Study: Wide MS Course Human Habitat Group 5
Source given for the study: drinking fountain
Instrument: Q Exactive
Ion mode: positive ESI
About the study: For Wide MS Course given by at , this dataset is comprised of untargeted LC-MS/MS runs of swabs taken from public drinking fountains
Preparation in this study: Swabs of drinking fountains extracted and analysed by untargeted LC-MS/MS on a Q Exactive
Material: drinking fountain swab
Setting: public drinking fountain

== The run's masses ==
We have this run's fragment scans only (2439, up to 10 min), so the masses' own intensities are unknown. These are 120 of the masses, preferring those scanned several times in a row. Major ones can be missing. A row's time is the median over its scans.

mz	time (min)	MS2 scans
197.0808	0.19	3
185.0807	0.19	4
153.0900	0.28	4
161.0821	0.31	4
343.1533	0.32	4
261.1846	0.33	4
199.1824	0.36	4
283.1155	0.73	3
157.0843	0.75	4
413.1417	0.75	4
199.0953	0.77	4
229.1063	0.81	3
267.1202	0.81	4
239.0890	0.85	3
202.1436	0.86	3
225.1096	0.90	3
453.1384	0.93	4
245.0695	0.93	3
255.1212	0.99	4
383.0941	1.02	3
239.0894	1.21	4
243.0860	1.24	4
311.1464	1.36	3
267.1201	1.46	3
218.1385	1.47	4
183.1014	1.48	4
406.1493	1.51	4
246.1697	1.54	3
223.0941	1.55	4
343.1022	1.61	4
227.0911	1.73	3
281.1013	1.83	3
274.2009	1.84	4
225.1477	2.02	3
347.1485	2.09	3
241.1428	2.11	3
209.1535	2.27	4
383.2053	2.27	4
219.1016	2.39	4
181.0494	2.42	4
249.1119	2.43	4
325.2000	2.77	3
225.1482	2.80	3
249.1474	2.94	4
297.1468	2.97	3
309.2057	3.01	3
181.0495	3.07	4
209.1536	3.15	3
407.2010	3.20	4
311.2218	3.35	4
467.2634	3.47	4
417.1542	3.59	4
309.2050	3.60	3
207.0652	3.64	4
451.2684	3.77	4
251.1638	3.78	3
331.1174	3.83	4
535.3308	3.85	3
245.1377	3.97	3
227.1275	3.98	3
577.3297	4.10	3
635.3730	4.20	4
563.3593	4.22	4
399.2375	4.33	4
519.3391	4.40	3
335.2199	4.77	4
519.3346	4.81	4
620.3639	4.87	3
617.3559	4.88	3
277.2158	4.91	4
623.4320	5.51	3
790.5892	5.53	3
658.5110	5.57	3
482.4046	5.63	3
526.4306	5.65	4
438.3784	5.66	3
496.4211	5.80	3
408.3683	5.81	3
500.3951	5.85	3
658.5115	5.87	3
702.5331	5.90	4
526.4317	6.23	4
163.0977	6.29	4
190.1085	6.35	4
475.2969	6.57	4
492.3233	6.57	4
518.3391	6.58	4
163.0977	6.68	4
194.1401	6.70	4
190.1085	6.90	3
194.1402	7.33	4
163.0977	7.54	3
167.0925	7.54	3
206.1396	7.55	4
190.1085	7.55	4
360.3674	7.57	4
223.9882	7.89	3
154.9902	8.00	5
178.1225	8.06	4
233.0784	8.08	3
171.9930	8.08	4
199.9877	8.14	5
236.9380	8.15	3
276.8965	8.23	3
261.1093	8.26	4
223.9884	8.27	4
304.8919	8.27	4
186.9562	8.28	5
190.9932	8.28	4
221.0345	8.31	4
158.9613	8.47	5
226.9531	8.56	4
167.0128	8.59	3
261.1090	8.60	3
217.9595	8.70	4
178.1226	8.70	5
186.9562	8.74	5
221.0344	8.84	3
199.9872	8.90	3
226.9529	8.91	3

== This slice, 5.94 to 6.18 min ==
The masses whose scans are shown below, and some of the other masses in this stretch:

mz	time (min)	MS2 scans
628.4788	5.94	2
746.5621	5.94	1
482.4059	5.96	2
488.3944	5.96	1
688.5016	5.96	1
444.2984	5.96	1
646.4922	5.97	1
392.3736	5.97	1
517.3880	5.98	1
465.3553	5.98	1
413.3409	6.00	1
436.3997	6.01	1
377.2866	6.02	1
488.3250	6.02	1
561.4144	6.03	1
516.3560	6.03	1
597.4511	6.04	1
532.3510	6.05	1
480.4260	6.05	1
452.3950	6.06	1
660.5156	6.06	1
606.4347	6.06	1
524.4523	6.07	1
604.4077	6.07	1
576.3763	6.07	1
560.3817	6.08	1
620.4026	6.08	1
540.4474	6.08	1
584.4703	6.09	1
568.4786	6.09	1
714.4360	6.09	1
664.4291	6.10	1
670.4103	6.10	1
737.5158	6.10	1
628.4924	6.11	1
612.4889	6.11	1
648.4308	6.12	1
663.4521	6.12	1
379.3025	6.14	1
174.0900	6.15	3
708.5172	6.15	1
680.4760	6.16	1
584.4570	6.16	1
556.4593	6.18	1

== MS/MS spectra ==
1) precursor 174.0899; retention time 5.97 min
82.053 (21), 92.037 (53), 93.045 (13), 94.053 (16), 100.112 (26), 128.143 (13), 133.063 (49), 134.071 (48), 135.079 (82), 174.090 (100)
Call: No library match. No formula scored well.

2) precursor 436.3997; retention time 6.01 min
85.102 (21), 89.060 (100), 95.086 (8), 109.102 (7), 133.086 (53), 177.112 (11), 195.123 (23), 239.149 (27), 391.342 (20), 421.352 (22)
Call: Ion C24H54NO5+, likely [M+NH4]+ of C24H50O5; structure open. Confidence 0.82.
Fragment ions:
- 391.342 C22H47O5+ (loss of C2H7N)
- 195.123 C8H19O5+
- 109.102 C8H13+
- 95.086 C7H11+
- 85.102 C6H13+
Possible structures for C24H50O5 [M+NH4]+ (probability):
- 2-[2-[2-(2-hexadecoxyethoxy)ethoxy]ethoxy]ethanol, CCCCCCCCCCCCCCCCOCCOCCOCCOCCO (0.50)
- not listed (0.50)

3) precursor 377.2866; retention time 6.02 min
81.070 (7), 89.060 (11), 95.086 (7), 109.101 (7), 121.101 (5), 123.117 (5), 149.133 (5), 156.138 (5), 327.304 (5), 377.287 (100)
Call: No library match. No formula scored well. Low-mass fragments fit 149.133 C11H17+, 123.117 C9H15+, 109.101 C8H13+, 95.086 C7H11+, 89.060 C4H9O2+, 81.070 C6H9+. Often a marker: 89.060 (polyethylene glycol unit); isomers are possible.

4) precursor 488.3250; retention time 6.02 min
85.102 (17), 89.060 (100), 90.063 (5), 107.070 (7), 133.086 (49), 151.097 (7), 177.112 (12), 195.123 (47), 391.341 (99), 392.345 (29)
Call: Likely CCCCCCCCCCCCCCOCCOCCOCCOCCOS(=O)(=O)O or a close isomer (C22H46O8S, [M+NH4]+). Confidence 0.74.
Fragment ions:
- 391.341 C22H47O5+ (loss of H3NO3S)
- 195.123 C8H19O5+
- 177.112 C8H17O4+
- 151.097 C6H15O4+
- 107.070 C4H11O3+
- 89.060 C4H9O2+
- 85.102 C6H13+

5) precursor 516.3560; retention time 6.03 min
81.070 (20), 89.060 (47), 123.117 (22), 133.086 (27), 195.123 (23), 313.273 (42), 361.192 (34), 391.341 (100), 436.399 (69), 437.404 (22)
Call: Tentative composition C24H54NO8S+. The call may need more than this one scan. Confidence 0.62.
Fragment ions:
- 391.341 C22H47O5+
- 195.123 C8H19O5+
- 123.117 C9H15+
- 89.060 C4H9O2+
- 81.070 C6H9+

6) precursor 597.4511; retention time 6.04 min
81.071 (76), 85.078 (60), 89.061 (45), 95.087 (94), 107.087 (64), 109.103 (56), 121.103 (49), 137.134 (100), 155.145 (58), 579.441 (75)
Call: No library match. No formula scored well. Mass differences fit H2O to 579.441.

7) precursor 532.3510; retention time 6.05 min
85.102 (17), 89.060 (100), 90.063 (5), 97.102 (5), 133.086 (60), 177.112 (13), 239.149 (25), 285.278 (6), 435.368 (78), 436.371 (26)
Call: Tentatively CCCCCCCCCCCCCCOCCOCCOCCOCCOCCOS(=O)(=O)O or a related isomer (C24H50O9S, [M+NH4]+). Confidence 0.59.
Fragment ions:
- 435.368 C24H51O6+ (loss of H3NO3S)
- 285.278 C18H37O2+
- 239.149 C10H23O6+
- 177.112 C8H17O4+
- 97.102 C7H13+
- 89.060 C4H9O2+
- 85.102 C6H13+

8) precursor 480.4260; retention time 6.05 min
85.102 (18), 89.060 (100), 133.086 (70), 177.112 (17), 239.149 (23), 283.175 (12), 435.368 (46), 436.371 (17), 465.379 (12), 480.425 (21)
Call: Tentatively 2-[2-[2-[2-(2-hexadecoxyethoxy)ethoxy]ethoxy]ethoxy]ethanol, CCCCCCCCCCCCCCCCOCCOCCOCCOCCOCCO or a related isomer (C26H54O6, [M+NH4]+). Confidence 0.56.
Fragment ions:
- 480.425 precursor
- 435.368 C24H51O6+ (loss of C2H7N)
- 239.149 C10H23O6+
- 85.102 C6H13+

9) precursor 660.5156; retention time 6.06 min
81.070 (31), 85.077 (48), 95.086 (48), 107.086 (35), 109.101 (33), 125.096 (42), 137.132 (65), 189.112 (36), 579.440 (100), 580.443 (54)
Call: Tentative composition C33H72NO11+. The selected precursor is its M+2 isotope peak. Confidence 0.53.

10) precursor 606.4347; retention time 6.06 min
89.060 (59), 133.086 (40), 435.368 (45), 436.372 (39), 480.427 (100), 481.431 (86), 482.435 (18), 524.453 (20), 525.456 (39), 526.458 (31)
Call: Tentative composition C30H65KNO8+. Another ion of the same compound would help confirm this.

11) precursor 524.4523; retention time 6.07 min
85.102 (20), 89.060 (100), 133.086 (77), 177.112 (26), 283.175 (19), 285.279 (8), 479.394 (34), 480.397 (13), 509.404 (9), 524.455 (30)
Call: Ion C28H62NO7+, likely [M+NH4]+ of C28H58O7; structure open. Confidence 0.85.
Fragment ions:
- 524.455 precursor
- 479.394 C26H55O7+ (loss of C2H7N)
- 285.279 C18H37O2+
- 283.175 C12H27O7+
- 85.102 C6H13+
Possible structures for C28H58O7 [M+NH4]+ (probability):
- CCCCCCCCCCCCCCCCOCCOCCOCCOCCOCCOCCO (0.50)
- not listed (0.50)

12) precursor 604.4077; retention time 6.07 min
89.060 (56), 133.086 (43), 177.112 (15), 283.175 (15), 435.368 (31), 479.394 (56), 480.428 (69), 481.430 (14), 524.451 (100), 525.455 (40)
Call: Tentative composition C28H62NO10S+. The call may need more than this one scan.

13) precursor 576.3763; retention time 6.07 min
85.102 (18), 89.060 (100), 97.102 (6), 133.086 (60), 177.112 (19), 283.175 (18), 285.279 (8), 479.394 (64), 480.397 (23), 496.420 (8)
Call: Tentatively CCCCCCCCCCCCCCOCCOCCOCCOCCOCCOCCOS(=O)(=O)O or a related isomer (C26H54O10S, [M+NH4]+). Confidence 0.54.
Fragment ions:
- 479.394 C26H55O7+ (loss of H3NO3S)
- 285.279 C18H37O2+
- 283.175 C12H27O7+
- 177.112 C8H17O4+
- 97.102 C7H13+
- 89.060 C4H9O2+
- 85.102 C6H13+

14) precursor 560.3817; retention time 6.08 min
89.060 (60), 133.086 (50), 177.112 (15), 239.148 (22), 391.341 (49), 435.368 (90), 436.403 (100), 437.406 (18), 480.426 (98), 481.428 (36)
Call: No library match. No formula scored well. Mass differences fit SO3 to 480.426. Low-mass fragments fit 89.060 C4H9O2+. Often a marker: 89.060 (polyethylene glycol unit); isomers are possible.

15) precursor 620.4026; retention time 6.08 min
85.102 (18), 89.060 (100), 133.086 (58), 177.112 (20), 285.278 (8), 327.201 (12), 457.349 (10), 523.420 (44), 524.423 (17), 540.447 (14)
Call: Likely CCCCCCCCCCCCCCOCCOCCOCCOCCOCCOCCOCCOS(=O)(=O)O or a close isomer (C28H58O11S, [M+NH4]+). Confidence 0.71.
Fragment ions:
- 523.420 C28H59O8+ (loss of H3NO3S)
- 285.278 C18H37O2+
- 177.112 C8H17O4+
- 89.060 C4H9O2+
- 85.102 C6H13+

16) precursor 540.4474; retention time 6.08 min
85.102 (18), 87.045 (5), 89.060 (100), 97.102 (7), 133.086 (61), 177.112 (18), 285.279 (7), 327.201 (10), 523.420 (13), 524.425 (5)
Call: Tentatively CCCCCCCCCCCCCCOCCOCCOCCOCCOCCOCCOCCO or a related isomer (C28H58O8, [M+NH4]+). Confidence 0.52.
Fragment ions:
- 523.420 C28H59O8+ (loss of NH3)
- 327.201 C14H31O8+
- 285.279 C18H37O2+
- 97.102 C7H13+
- 87.045 C4H7O2+
- 85.102 C6H13+

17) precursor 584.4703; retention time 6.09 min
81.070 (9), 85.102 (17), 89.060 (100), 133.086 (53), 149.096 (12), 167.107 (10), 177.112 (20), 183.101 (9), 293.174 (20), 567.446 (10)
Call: Ion C30H66NO9+, likely [M+NH4]+ of C30H62O9; structure open. A better scan would help confirm this. Confidence 0.90.
Fragment ions:
- 567.446 C30H63O9+ (loss of NH3)
- 293.174 C17H25O4+
- 183.101 C10H15O3+
- 177.112 C8H17O4+
- 167.107 C10H15O2+
- 89.060 C4H9O2+
- 85.102 C6H13+
- 81.070 C6H9+
Possible structures for C30H62O9 [M+NH4]+ (probability):
- CCCCCCCCCCCCCCOCCOCCOCCOCCOCCOCCOCCOCCO (0.42)
- not listed (0.58)

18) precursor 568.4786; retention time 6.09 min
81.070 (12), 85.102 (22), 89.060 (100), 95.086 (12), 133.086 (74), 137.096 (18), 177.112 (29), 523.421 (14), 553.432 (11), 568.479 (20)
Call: Tentatively CCCCCCCCCCCCCCCCOCCOCCOCCOCCOCCOCCOCCO or a related isomer (C30H62O8, [M+NH4]+). Confidence 0.52.
Fragment ions:
- 568.479 precursor
- 523.421 C28H59O8+ (loss of C2H7N)
- 137.096 C9H13O+
- 95.086 C7H11+
- 85.102 C6H13+
- 81.070 C6H9+
Possible structures for C30H62O8 [M+NH4]+ (probability):
- CCCCCCCCCCCCCCCCOCCOCCOCCOCCOCCOCCOCCO (0.43)
- not listed (0.57)

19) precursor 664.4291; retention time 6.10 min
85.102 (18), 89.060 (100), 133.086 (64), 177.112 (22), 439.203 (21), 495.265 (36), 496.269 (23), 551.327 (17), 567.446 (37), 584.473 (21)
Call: Ion C30H66NO12S+, likely [M+NH4]+ of C30H62O12S; structure open. Confidence 0.90.
Fragment ions:
- 567.446 C30H63O9+ (loss of H3NO3S)
- 551.327 C27H51O9S+
- 177.112 C8H17O4+
- 89.060 C4H9O2+
- 85.102 C6H13+
Possible structures for C30H62O12S [M+NH4]+ (probability):
- CCCCCCCCCCCCCCOCCOCCOCCOCCOCCOCCOCCOCCOS(=O)(=O)O (0.50)
- not listed (0.50)

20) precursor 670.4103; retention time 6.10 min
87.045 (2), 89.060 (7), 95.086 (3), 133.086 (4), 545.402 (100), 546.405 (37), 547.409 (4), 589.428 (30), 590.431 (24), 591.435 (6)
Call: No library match. Formula candidates: C35H61NO9P+, score 0.11. Low-mass fragments fit 89.060 C4H9O2+.

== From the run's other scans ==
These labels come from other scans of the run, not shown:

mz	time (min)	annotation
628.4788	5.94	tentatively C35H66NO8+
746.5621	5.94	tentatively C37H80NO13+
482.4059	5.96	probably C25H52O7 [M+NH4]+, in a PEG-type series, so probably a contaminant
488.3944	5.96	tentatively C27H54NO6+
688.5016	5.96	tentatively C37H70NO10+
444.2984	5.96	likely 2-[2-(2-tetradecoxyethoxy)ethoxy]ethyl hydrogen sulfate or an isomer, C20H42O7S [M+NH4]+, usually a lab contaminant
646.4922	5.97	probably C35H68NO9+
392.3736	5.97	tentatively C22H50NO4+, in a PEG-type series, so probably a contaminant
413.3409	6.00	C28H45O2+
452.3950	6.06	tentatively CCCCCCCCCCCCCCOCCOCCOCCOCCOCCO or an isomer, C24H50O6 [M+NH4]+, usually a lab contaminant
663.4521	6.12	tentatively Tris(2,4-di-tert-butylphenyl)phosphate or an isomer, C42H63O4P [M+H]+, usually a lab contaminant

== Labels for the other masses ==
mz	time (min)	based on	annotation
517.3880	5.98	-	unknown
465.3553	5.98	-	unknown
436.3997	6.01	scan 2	probably C24H50O5 [M+NH4]+, in a PEG-type series, so probably a contaminant
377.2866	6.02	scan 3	unknown
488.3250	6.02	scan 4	likely CCCCCCCCCCCCCCOCCOCCOCCOCCOS(=O)(=O)O or an isomer, C22H46O8S [M+NH4]+, usually a lab contaminant
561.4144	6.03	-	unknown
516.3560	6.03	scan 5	tentatively C24H54NO8S+
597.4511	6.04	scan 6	unknown
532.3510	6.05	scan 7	tentatively CCCCCCCCCCCCCCOCCOCCOCCOCCOCCOS(=O)(=O)O or an isomer, C24H50O9S [M+NH4]+, usually a lab contaminant
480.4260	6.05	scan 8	tentatively 2-[2-[2-[2-(2-hexadecoxyethoxy)ethoxy]ethoxy]ethoxy]ethanol or an isomer, C26H54O6 [M+NH4]+, usually a lab contaminant
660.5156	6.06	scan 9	perhaps an isotope peak of C33H72NO11+
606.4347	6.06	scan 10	tentatively C30H65KNO8+
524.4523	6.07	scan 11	probably C28H58O7 [M+NH4]+, in a PEG-type series, so probably a contaminant
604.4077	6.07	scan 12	tentatively C28H62NO10S+
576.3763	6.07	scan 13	tentatively CCCCCCCCCCCCCCOCCOCCOCCOCCOCCOCCOS(=O)(=O)O or an isomer, C26H54O10S [M+NH4]+, usually a lab contaminant
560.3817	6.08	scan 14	unknown
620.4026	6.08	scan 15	likely CCCCCCCCCCCCCCOCCOCCOCCOCCOCCOCCOCCOS(=O)(=O)O or an isomer, C28H58O11S [M+NH4]+, usually a lab contaminant
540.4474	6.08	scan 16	tentatively CCCCCCCCCCCCCCOCCOCCOCCOCCOCCOCCOCCO or an isomer, C28H58O8 [M+NH4]+, usually a lab contaminant
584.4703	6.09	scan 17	probably C30H62O9 [M+NH4]+
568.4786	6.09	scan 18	tentatively CCCCCCCCCCCCCCCCOCCOCCOCCOCCOCCOCCOCCO or an isomer, C30H62O8 [M+NH4]+, usually a lab contaminant
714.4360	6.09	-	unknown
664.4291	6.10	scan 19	probably C30H62O12S [M+NH4]+, in a PEG-type series, so probably a contaminant
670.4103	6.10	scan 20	unknown
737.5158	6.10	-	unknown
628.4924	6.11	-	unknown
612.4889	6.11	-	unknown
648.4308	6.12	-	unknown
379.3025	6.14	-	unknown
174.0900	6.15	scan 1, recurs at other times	unknown (perhaps background, or a peak's tail)
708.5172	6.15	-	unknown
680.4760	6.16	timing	probably [M+NH4]+ of the molecule that gives 663.4521 (tentatively Tris(2,4-di-tert-butylphenyl)phosphate or an isomer), usually a lab contaminant
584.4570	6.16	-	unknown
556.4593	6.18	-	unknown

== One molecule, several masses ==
- At 6.12 min, 2 masses probably come from one molecule, tentatively Tris(2,4-di-tert-butylphenyl)phosphate or an isomer (C42H63O4P), usually a lab contaminant: 663.4521 [M+H]+ and 680.4760 [M+NH4]+.